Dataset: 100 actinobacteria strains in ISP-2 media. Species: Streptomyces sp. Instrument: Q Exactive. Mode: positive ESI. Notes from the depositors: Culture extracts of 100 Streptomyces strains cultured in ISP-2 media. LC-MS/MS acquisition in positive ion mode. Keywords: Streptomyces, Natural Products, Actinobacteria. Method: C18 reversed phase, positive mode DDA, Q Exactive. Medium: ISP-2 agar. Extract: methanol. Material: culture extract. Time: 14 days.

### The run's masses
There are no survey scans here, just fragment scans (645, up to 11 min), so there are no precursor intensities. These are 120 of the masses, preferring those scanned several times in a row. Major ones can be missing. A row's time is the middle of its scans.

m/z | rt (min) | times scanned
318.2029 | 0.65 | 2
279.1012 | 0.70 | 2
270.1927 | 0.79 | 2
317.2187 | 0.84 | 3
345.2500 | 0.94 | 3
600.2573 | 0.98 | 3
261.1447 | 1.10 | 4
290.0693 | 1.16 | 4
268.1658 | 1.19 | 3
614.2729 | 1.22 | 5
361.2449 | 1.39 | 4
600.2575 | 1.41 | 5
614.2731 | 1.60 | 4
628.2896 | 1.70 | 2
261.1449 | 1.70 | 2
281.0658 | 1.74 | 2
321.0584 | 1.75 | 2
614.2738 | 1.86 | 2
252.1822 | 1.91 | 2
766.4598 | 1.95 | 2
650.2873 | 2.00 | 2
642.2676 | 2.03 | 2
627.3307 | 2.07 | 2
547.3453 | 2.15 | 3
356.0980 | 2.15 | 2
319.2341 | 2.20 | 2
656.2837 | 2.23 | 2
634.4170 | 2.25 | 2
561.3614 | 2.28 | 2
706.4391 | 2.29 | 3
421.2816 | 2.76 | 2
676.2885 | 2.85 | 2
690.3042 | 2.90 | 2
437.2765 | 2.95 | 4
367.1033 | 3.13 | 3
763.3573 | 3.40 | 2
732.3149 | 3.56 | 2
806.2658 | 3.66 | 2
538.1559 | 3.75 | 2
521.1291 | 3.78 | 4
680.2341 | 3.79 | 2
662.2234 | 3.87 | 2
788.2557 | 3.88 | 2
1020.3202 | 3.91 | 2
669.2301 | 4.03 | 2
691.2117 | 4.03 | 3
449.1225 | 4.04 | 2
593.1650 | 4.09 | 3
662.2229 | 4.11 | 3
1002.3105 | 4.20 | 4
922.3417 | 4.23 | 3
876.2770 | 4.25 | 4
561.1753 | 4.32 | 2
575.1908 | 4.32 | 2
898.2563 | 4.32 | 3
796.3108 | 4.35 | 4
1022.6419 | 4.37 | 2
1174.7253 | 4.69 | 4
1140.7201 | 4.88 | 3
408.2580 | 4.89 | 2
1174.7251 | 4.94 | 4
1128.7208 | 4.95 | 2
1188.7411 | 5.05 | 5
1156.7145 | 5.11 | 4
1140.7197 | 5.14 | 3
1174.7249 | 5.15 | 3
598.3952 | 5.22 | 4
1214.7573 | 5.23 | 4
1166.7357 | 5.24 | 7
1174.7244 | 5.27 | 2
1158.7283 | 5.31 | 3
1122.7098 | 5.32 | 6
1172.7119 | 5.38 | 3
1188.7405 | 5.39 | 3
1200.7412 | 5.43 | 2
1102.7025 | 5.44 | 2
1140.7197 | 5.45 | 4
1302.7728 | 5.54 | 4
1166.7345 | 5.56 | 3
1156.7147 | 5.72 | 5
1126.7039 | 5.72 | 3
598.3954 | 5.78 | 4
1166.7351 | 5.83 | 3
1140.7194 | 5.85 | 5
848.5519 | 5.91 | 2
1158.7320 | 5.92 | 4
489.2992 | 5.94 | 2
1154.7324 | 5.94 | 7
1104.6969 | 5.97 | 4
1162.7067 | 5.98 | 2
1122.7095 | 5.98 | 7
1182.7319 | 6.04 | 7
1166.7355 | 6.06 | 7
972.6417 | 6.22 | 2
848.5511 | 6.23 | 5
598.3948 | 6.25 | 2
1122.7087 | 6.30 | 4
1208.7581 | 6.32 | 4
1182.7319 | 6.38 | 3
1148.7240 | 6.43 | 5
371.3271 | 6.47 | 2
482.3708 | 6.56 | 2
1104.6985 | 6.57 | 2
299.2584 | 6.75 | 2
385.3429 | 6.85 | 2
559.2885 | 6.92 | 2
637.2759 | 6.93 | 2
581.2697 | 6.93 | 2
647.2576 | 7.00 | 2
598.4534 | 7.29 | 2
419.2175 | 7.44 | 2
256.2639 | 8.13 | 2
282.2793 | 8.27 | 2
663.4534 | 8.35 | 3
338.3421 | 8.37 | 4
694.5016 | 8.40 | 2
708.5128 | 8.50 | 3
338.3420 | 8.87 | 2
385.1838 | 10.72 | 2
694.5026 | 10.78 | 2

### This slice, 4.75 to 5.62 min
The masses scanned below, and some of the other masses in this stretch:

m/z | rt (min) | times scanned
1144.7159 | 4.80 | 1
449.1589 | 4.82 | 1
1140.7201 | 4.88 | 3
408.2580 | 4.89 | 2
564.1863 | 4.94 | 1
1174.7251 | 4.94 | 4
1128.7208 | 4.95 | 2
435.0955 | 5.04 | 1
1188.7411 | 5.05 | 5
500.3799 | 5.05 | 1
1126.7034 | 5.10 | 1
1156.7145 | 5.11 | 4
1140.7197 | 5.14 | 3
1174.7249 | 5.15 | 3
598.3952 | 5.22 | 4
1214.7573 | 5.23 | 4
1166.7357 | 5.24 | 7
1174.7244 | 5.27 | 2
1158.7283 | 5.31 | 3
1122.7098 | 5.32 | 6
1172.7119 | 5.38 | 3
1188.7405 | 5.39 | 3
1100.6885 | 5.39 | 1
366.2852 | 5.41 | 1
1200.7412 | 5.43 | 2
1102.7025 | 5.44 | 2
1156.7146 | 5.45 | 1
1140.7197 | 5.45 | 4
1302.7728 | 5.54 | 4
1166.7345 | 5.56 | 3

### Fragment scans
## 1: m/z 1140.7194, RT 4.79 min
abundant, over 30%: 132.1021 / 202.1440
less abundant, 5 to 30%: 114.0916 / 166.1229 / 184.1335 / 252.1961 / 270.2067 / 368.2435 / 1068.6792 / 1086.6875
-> Losses from the precursor: 3 H2O to 1086.6875. Assigned product ions: 1086.6875 C64H96NO13+, 368.2435 C20H34NO5+, 202.1440 C10H20NO3+, 132.1021 C6H14NO2+. [M+H]+ of C64H101NO16; a weak lead is Linearmycin A, CC(=CC=CC=CC=CCCC=CC(C)C(O)C(C)C(O)C=CC=CC=CC=CC=CCC(O)C(C)C(=O)CC(O)CC(O)CC(O)C=CCC(O)CC(O)CC(O)CC(O)C=CCC(O)C=CCC(O)CC(O)CCCN)C(=O)O or something close to it.
Possible structures for C64H101NO16 [M+H]+ (probability): Linearmycin A, CC(=CC=CC=CC=CCCC=CC(C)C(O)C(C)C(O)C=CC=CC=CC=CC=CCC(O)C(C)C(=O)CC(O)CC(O)CC(O)C=CCC(O)CC(O)CC(O)CC(O)C=CCC(O)C=CCC(O)CC(O)CCCN)C(=O)O (11%); none of these (89%)

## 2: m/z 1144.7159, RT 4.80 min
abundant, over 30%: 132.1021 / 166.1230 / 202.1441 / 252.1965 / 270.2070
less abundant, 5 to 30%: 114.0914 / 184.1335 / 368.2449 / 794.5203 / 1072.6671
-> By mass alone: 166.1230 C10H16NO+, 132.1021 C6H14NO2+, 114.0914 C6H12NO+.

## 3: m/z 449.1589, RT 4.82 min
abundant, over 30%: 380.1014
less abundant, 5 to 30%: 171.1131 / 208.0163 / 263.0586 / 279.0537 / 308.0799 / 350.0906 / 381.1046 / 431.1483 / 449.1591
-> Assigned product ions: 380.1014 C17H19ClN3O5+, 308.0799 C14H15ClN3O3+, 208.0163 C10H7ClNO2+. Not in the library, but it fragments like a known compound (Cn1cc(C2=NC(C)(C(=O)NC(C(=O)O)C3CCCN3)CO2)c2c(O)cc(Cl)cc21) offset by +14.0157 = +CH2. Ion C21H26ClN4O5+, neutral C21H25ClN4O5. The link is tentative.

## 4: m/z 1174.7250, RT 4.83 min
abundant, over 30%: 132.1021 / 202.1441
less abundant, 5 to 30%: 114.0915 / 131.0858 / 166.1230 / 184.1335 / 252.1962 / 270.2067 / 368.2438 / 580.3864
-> By mass alone: 166.1230 C10H16NO+, 132.1021 C6H14NO2+, 131.0858 C10H11+, 114.0915 C6H12NO+.

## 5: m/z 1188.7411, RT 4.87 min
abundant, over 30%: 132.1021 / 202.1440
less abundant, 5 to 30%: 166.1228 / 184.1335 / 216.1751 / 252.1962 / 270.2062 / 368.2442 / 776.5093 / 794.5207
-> By mass alone: 166.1228 C10H16NO+, 132.1021 C6H14NO2+.

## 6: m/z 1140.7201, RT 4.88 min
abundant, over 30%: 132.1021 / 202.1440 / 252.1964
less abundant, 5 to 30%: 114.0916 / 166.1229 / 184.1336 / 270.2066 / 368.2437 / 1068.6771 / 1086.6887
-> Losses from the precursor: 3 H2O to 1086.6887. Assigned ions: 1086.6887 C64H96NO13+, 368.2437 C20H34NO5+, 252.1964 C15H26NO2+, 202.1440 C10H20NO3+, 132.1021 C6H14NO2+, 114.0916 C6H12NO+. [M+H]+ of C64H101NO16; a weak lead is Linearmycin A, CC(=CC=CC=CC=CCCC=CC(C)C(O)C(C)C(O)C=CC=CC=CC=CC=CCC(O)C(C)C(=O)CC(O)CC(O)CC(O)C=CCC(O)CC(O)CC(O)CC(O)C=CCC(O)C=CCC(O)CC(O)CCCN)C(=O)O or something close to it.
Possible structures for C64H101NO16 [M+H]+ (probability): Linearmycin A, CC(=CC=CC=CC=CCCC=CC(C)C(O)C(C)C(O)C=CC=CC=CC=CC=CCC(O)C(C)C(=O)CC(O)CC(O)CC(O)C=CCC(O)CC(O)CC(O)CC(O)C=CCC(O)C=CCC(O)CC(O)CCCN)C(=O)O (11%); none of these (89%)

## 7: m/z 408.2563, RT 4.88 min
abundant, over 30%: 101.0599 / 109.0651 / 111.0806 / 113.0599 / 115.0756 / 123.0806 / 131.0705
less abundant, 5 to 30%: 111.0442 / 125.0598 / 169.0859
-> Fragments: 123.0806 C8H11O+, 115.0756 C6H11O2+, 113.0599 C6H9O2+, 101.0599 C5H9O2+. Likely formula C19H34O8 ([M+NH4]+, ion C19H38NO8+).

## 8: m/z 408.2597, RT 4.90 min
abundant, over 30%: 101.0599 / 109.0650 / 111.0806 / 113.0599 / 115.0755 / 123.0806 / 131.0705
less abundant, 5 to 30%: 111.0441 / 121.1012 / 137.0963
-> Assigned product ions: 115.0755 C6H11O2+, 113.0599 C6H9O2+, 101.0599 C5H9O2+. Likely formula C19H34O8 ([M+NH4]+, ion C19H38NO8+).

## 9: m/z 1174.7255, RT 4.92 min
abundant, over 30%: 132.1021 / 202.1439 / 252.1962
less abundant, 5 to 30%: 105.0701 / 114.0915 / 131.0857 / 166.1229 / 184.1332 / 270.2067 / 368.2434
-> By mass alone: 166.1229 C10H16NO+, 132.1021 C6H14NO2+, 131.0857 C10H11+, 114.0915 C6H12NO+, 105.0701 C8H9+.

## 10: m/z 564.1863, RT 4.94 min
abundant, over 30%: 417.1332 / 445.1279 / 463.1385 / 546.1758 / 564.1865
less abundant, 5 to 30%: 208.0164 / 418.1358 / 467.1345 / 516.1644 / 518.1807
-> Losses from the precursor: H2O to 546.1758, CH2O2 to 518.1807. Ranked ion formulas (unconfirmed): C22H34N3O12S+, score 0.13.

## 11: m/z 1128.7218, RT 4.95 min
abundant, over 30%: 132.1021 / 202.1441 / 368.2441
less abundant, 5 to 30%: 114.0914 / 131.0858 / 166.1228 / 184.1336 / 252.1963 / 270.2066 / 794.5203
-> By mass alone: 166.1228 C10H16NO+, 132.1021 C6H14NO2+, 131.0858 C10H11+, 114.0914 C6H12NO+.

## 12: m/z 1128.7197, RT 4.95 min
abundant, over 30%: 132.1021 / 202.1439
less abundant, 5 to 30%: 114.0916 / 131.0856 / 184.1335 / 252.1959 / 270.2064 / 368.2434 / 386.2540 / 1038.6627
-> By mass alone: 132.1021 C6H14NO2+, 131.0856 C10H11+, 114.0916 C6H12NO+.

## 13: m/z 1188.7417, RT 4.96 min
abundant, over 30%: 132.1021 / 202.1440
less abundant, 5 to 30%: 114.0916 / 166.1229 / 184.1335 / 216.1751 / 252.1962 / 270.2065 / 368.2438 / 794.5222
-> By mass alone: 166.1229 C10H16NO+, 132.1021 C6H14NO2+, 114.0916 C6H12NO+.

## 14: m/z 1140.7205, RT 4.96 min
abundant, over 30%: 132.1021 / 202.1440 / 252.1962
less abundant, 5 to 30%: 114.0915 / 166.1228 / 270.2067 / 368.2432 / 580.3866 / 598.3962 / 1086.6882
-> Losses from the precursor: 3 H2O to 1086.6882. Fragment formulas: 1086.6882 C64H96NO13+, 368.2432 C20H34NO5+, 252.1962 C15H26NO2+, 202.1440 C10H20NO3+, 132.1021 C6H14NO2+, 114.0915 C6H12NO+. [M+H]+ of C64H101NO16; a weak lead is Linearmycin A, CC(=CC=CC=CC=CCCC=CC(C)C(O)C(C)C(O)C=CC=CC=CC=CC=CCC(O)C(C)C(=O)CC(O)CC(O)CC(O)C=CCC(O)CC(O)CC(O)CC(O)C=CCC(O)C=CCC(O)CC(O)CCCN)C(=O)O or something close to it.
Possible structures for C64H101NO16 [M+H]+ (probability): Linearmycin A, CC(=CC=CC=CC=CCCC=CC(C)C(O)C(C)C(O)C=CC=CC=CC=CC=CCC(O)C(C)C(=O)CC(O)CC(O)CC(O)C=CCC(O)CC(O)CC(O)CC(O)C=CCC(O)C=CCC(O)CC(O)CCCN)C(=O)O (11%); none of these (89%)

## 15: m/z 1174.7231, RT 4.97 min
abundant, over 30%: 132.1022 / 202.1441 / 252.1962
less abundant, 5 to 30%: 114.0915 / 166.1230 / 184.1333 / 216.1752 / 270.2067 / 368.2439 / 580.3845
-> By mass alone: 166.1230 C10H16NO+, 132.1022 C6H14NO2+, 114.0915 C6H12NO+.

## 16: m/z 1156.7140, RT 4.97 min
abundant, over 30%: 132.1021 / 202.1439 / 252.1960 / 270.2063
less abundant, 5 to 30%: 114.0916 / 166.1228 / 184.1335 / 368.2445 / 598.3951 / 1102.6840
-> Losses from the precursor: 3 H2O to 1102.6840. By mass alone: 166.1228 C10H16NO+, 132.1021 C6H14NO2+, 114.0916 C6H12NO+.

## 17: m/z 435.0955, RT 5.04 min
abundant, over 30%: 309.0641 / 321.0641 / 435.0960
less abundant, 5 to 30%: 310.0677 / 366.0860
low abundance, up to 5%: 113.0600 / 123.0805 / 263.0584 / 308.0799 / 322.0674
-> Ranked ion formulas (unconfirmed): C20H20ClN2O7+, score 0.28; C24H16N2NaO5+, score 0.12.

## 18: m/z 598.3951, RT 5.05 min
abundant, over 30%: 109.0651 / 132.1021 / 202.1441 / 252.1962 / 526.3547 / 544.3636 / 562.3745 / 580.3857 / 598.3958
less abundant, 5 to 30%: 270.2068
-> Assigned ions: 580.3857 C32H54NO8+, 562.3745 C32H52NO7+, 202.1441 C10H20NO3+. Composition C32H56NO9+; not identified further.

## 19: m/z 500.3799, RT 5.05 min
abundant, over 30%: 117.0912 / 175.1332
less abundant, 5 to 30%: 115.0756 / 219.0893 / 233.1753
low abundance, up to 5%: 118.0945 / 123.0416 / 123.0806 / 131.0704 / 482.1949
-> Fragment formulas: 233.1753 C12H25O4+, 175.1332 C9H19O3+, 117.0912 C6H13O2+, 115.0756 C6H11O2+. Likely PPG (8), CC(O)COC(C)COC(C)COC(C)COC(C)COC(C)COC(C)COC(C)CO (C24H50O9, [M+NH4]+).
Possible structures for C24H50O9 [M+NH4]+ (probability): PPG (8), CC(O)COC(C)COC(C)COC(C)COC(C)COC(C)COC(C)COC(C)CO (74%); OCCCOCCCOCCCOCCCOCCCOCCCOCCCOCCCO (5%); CC(O)COC(C)COC(C)COC(C)COCC(C)OCC(C)OCC(C)OCC(C)O (4%); none of these (17%)

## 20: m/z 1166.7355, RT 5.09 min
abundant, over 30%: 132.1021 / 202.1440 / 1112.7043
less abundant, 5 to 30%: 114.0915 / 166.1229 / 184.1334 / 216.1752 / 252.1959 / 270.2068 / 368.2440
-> Losses from the precursor: 3 H2O to 1112.7043. Fragment formulas: 202.1440 C10H20NO3+, 132.1021 C6H14NO2+. [M+H]+ of C66H103NO16; a weak lead is Linearmycin B, CC(=CC=CC=CC=CC=CCCC=CC(C)C(O)C(C)C(O)C=CC=CC=CC=CC=CCC(O)C(C)C(=O)CC(O)CC(O)CC(O)C=CCC(O)CC(O)CC(O)CC(O)C=CCC(O)C=CCC(O)CC(O)CCCN)C(=O)O or something close to it.
Possible structures for C66H103NO16 [M+H]+ (probability): Linearmycin B, CC(=CC=CC=CC=CC=CCCC=CC(C)C(O)C(C)C(O)C=CC=CC=CC=CC=CCC(O)C(C)C(=O)CC(O)CC(O)CC(O)C=CCC(O)CC(O)CC(O)CC(O)C=CCC(O)C=CCC(O)CC(O)CCCN)C(=O)O (37%); none of these (63%)

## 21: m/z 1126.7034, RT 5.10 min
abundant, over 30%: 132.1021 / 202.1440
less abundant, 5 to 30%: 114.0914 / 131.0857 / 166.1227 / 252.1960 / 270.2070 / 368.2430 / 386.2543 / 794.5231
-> By mass alone: 132.1021 C6H14NO2+, 131.0857 C10H11+, 114.0914 C6H12NO+.

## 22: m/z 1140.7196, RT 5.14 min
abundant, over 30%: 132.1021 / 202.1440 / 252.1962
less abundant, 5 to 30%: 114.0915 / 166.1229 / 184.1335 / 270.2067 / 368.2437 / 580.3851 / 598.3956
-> Fragments: 368.2437 C20H34NO5+, 252.1962 C15H26NO2+, 202.1440 C10H20NO3+, 166.1229 C10H16NO+, 132.1021 C6H14NO2+, 114.0915 C6H12NO+. [M+H]+ of C64H101NO16; a weak lead is Linearmycin A, CC(=CC=CC=CC=CCCC=CC(C)C(O)C(C)C(O)C=CC=CC=CC=CC=CCC(O)C(C)C(=O)CC(O)CC(O)CC(O)C=CCC(O)CC(O)CC(O)CC(O)C=CCC(O)C=CCC(O)CC(O)CCCN)C(=O)O or something close to it.
Possible structures for C64H101NO16 [M+H]+ (probability): Linearmycin A, CC(=CC=CC=CC=CCCC=CC(C)C(O)C(C)C(O)C=CC=CC=CC=CC=CCC(O)C(C)C(=O)CC(O)CC(O)CC(O)C=CCC(O)CC(O)CC(O)CC(O)C=CCC(O)C=CCC(O)CC(O)CCCN)C(=O)O (11%); none of these (89%)

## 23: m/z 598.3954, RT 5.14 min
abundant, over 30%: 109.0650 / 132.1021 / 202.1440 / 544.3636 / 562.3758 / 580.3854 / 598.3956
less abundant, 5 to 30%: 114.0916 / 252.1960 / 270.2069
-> Peaks explained: 580.3854 C32H54NO8+, 202.1440 C10H20NO3+. Composition C32H56NO9+; not identified further.

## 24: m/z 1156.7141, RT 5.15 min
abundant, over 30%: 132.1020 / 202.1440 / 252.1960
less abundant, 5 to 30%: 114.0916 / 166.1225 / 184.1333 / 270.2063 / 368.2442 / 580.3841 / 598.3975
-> By mass alone: 132.1020 C6H14NO2+, 114.0916 C6H12NO+.

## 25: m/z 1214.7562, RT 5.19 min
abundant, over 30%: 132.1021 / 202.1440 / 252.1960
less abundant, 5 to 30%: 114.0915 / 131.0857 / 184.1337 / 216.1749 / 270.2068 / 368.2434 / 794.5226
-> By mass alone: 132.1021 C6H14NO2+, 131.0857 C10H11+, 114.0915 C6H12NO+.

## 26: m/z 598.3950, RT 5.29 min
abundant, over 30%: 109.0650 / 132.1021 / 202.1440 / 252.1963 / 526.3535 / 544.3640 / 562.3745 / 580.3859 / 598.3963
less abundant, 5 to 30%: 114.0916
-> Assigned ions: 562.3745 C32H52NO7+, 202.1440 C10H20NO3+, 132.1021 C6H14NO2+. Composition C32H56NO9+; not identified further.

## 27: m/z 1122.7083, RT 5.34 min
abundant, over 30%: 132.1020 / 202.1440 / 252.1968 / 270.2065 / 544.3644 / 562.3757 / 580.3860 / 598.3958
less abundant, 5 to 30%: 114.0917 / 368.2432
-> Fragments: 202.1440 C10H20NO3+, 132.1020 C6H14NO2+. [M+H-H2O]+ of C64H101NO16; a weak lead is Linearmycin A, CC(=CC=CC=CC=CCCC=CC(C)C(O)C(C)C(O)C=CC=CC=CC=CC=CCC(O)C(C)C(=O)CC(O)CC(O)CC(O)C=CCC(O)CC(O)CC(O)CC(O)C=CCC(O)C=CCC(O)CC(O)CCCN)C(=O)O or something close to it.
Possible structures for C64H101NO16 [M+H-H2O]+ (probability): Linearmycin A, CC(=CC=CC=CC=CCCC=CC(C)C(O)C(C)C(O)C=CC=CC=CC=CC=CCC(O)C(C)C(=O)CC(O)CC(O)CC(O)C=CCC(O)CC(O)CC(O)CC(O)C=CCC(O)C=CCC(O)CC(O)CCCN)C(=O)O (18%); none of these (82%)

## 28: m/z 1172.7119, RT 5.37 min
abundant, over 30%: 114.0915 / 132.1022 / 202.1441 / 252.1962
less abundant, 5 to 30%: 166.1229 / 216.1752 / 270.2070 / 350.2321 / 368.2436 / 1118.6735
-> By mass alone: 166.1229 C10H16NO+, 132.1022 C6H14NO2+, 114.0915 C6H12NO+.

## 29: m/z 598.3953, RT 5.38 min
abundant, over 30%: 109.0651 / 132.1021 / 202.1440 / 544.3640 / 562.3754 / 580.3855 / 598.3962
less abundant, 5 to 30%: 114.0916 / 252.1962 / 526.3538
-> Fragment formulas: 580.3855 C32H54NO8+, 562.3754 C32H52NO7+, 202.1440 C10H20NO3+. Composition C32H56NO9+; not identified further.

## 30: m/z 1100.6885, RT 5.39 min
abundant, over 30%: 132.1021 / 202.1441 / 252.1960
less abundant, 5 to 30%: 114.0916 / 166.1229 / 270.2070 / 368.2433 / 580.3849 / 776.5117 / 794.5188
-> By mass alone: 166.1229 C10H16NO+, 132.1021 C6H14NO2+, 114.0916 C6H12NO+.

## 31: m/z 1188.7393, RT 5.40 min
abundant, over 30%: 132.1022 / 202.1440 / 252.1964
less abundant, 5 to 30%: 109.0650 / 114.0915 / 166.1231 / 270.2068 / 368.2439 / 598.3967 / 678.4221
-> By mass alone: 166.1231 C10H16NO+, 132.1022 C6H14NO2+, 114.0915 C6H12NO+, 109.0650 C7H9O+.

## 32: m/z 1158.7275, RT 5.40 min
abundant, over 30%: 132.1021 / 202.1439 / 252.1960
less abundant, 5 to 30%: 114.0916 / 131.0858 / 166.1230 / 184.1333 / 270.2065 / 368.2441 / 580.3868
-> Ion formula probably C64H104NO17+. This ion alone may not settle the call.

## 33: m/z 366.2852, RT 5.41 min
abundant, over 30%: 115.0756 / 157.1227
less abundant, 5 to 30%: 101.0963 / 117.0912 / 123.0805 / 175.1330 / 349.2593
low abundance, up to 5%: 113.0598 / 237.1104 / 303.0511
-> Peaks explained: 157.1227 C9H17O2+, 115.0756 C6H11O2+. Likely formula C18H36O6 ([M+NH4]+, ion C18H40NO6+).
Possible structures for C18H36O6 [M+NH4]+ (probability): 1,5,9,13,17,21-hexaoxacyclotetracosane, C1COCCCOCCCOCCCOCCCOCCCOC1 (8%); CC1COC(C)COC(C)COC(C)COC(C)COC(C)CO1 (8%); none of these (84%)

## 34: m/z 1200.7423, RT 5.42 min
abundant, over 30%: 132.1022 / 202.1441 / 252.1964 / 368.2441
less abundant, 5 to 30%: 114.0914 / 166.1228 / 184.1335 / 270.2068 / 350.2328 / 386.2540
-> By mass alone: 166.1228 C10H16NO+, 132.1022 C6H14NO2+, 114.0914 C6H12NO+.

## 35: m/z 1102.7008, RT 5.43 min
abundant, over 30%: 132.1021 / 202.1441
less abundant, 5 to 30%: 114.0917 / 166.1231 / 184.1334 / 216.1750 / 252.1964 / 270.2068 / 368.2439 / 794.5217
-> By mass alone: 166.1231 C10H16NO+, 132.1021 C6H14NO2+, 114.0917 C6H12NO+.

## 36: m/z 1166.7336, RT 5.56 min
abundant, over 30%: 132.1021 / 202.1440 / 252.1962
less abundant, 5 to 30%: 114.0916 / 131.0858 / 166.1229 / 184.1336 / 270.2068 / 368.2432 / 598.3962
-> Peaks explained: 368.2432 C20H34NO5+, 252.1962 C15H26NO2+, 202.1440 C10H20NO3+, 166.1229 C10H16NO+, 132.1021 C6H14NO2+, 114.0916 C6H12NO+. [M+H]+ of C66H103NO16; a weak lead is Linearmycin B, CC(=CC=CC=CC=CC=CCCC=CC(C)C(O)C(C)C(O)C=CC=CC=CC=CC=CCC(O)C(C)C(=O)CC(O)CC(O)CC(O)C=CCC(O)CC(O)CC(O)CC(O)C=CCC(O)C=CCC(O)CC(O)CCCN)C(=O)O or something close to it.
Possible structures for C66H103NO16 [M+H]+ (probability): Linearmycin B, CC(=CC=CC=CC=CC=CCCC=CC(C)C(O)C(C)C(O)C=CC=CC=CC=CC=CCC(O)C(C)C(=O)CC(O)CC(O)CC(O)C=CCC(O)CC(O)CC(O)CC(O)C=CCC(O)C=CCC(O)CC(O)CCCN)C(=O)O (37%); none of these (63%)

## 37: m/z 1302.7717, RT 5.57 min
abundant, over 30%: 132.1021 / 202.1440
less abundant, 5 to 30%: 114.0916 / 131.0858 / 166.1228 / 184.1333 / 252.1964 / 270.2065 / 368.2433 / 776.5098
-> By mass alone: 166.1228 C10H16NO+, 132.1021 C6H14NO2+, 131.0858 C10H11+, 114.0916 C6H12NO+.

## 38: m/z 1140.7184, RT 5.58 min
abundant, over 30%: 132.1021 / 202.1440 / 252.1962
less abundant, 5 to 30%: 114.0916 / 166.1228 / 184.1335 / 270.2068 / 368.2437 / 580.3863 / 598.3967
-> Fragments: 368.2437 C20H34NO5+, 252.1962 C15H26NO2+, 202.1440 C10H20NO3+, 166.1228 C10H16NO+, 132.1021 C6H14NO2+, 114.0916 C6H12NO+. [M+H]+ of C64H101NO16; a weak lead is Linearmycin A, CC(=CC=CC=CC=CCCC=CC(C)C(O)C(C)C(O)C=CC=CC=CC=CC=CCC(O)C(C)C(=O)CC(O)CC(O)CC(O)C=CCC(O)CC(O)CC(O)CC(O)C=CCC(O)C=CCC(O)CC(O)CCCN)C(=O)O or something close to it.
Possible structures for C64H101NO16 [M+H]+ (probability): Linearmycin A, CC(=CC=CC=CC=CCCC=CC(C)C(O)C(C)C(O)C=CC=CC=CC=CC=CCC(O)C(C)C(=O)CC(O)CC(O)CC(O)C=CCC(O)CC(O)CC(O)CC(O)C=CCC(O)C=CCC(O)CC(O)CCCN)C(=O)O (11%); none of these (89%)

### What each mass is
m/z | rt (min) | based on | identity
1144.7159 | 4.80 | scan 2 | unlabelled
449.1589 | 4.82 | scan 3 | C21H26ClN4O5+
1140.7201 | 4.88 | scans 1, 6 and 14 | tentatively Linearmycin A or an isomer, C64H101NO16 [M+H]+
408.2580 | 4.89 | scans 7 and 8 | probably C19H34O8 [M+NH4]+
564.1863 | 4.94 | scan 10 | unlabelled
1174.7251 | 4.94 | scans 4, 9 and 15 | unlabelled
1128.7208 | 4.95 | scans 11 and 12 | unlabelled
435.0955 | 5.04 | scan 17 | unlabelled
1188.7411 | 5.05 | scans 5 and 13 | unlabelled
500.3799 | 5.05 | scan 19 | likely PPG (8), C24H50O9 [M+NH4]+, usually a lab contaminant
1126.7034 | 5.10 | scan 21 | unlabelled
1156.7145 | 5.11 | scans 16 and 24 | unlabelled
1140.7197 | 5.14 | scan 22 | tentatively Linearmycin A or an isomer, C64H101NO16 [M+H]+
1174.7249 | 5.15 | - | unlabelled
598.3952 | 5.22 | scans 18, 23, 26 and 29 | C32H56NO9+
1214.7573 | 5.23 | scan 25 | unlabelled
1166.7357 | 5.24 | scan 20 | tentatively Linearmycin B or an isomer, C66H103NO16 [M+H]+
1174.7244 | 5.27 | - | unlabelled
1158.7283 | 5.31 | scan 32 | tentatively C64H104NO17+
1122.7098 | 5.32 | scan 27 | tentatively Linearmycin A or an isomer, C64H101NO16 [M+H-H2O]+
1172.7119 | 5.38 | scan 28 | unlabelled
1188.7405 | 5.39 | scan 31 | unlabelled
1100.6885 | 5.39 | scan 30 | unlabelled
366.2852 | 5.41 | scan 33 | probably C18H36O6 [M+NH4]+
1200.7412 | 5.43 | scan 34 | unlabelled
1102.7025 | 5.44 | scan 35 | unlabelled
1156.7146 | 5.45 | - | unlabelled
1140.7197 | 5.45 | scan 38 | tentatively Linearmycin A or an isomer, C64H101NO16 [M+H]+
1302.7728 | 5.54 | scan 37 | unlabelled
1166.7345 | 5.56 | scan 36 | tentatively Linearmycin B or an isomer, C66H103NO16 [M+H]+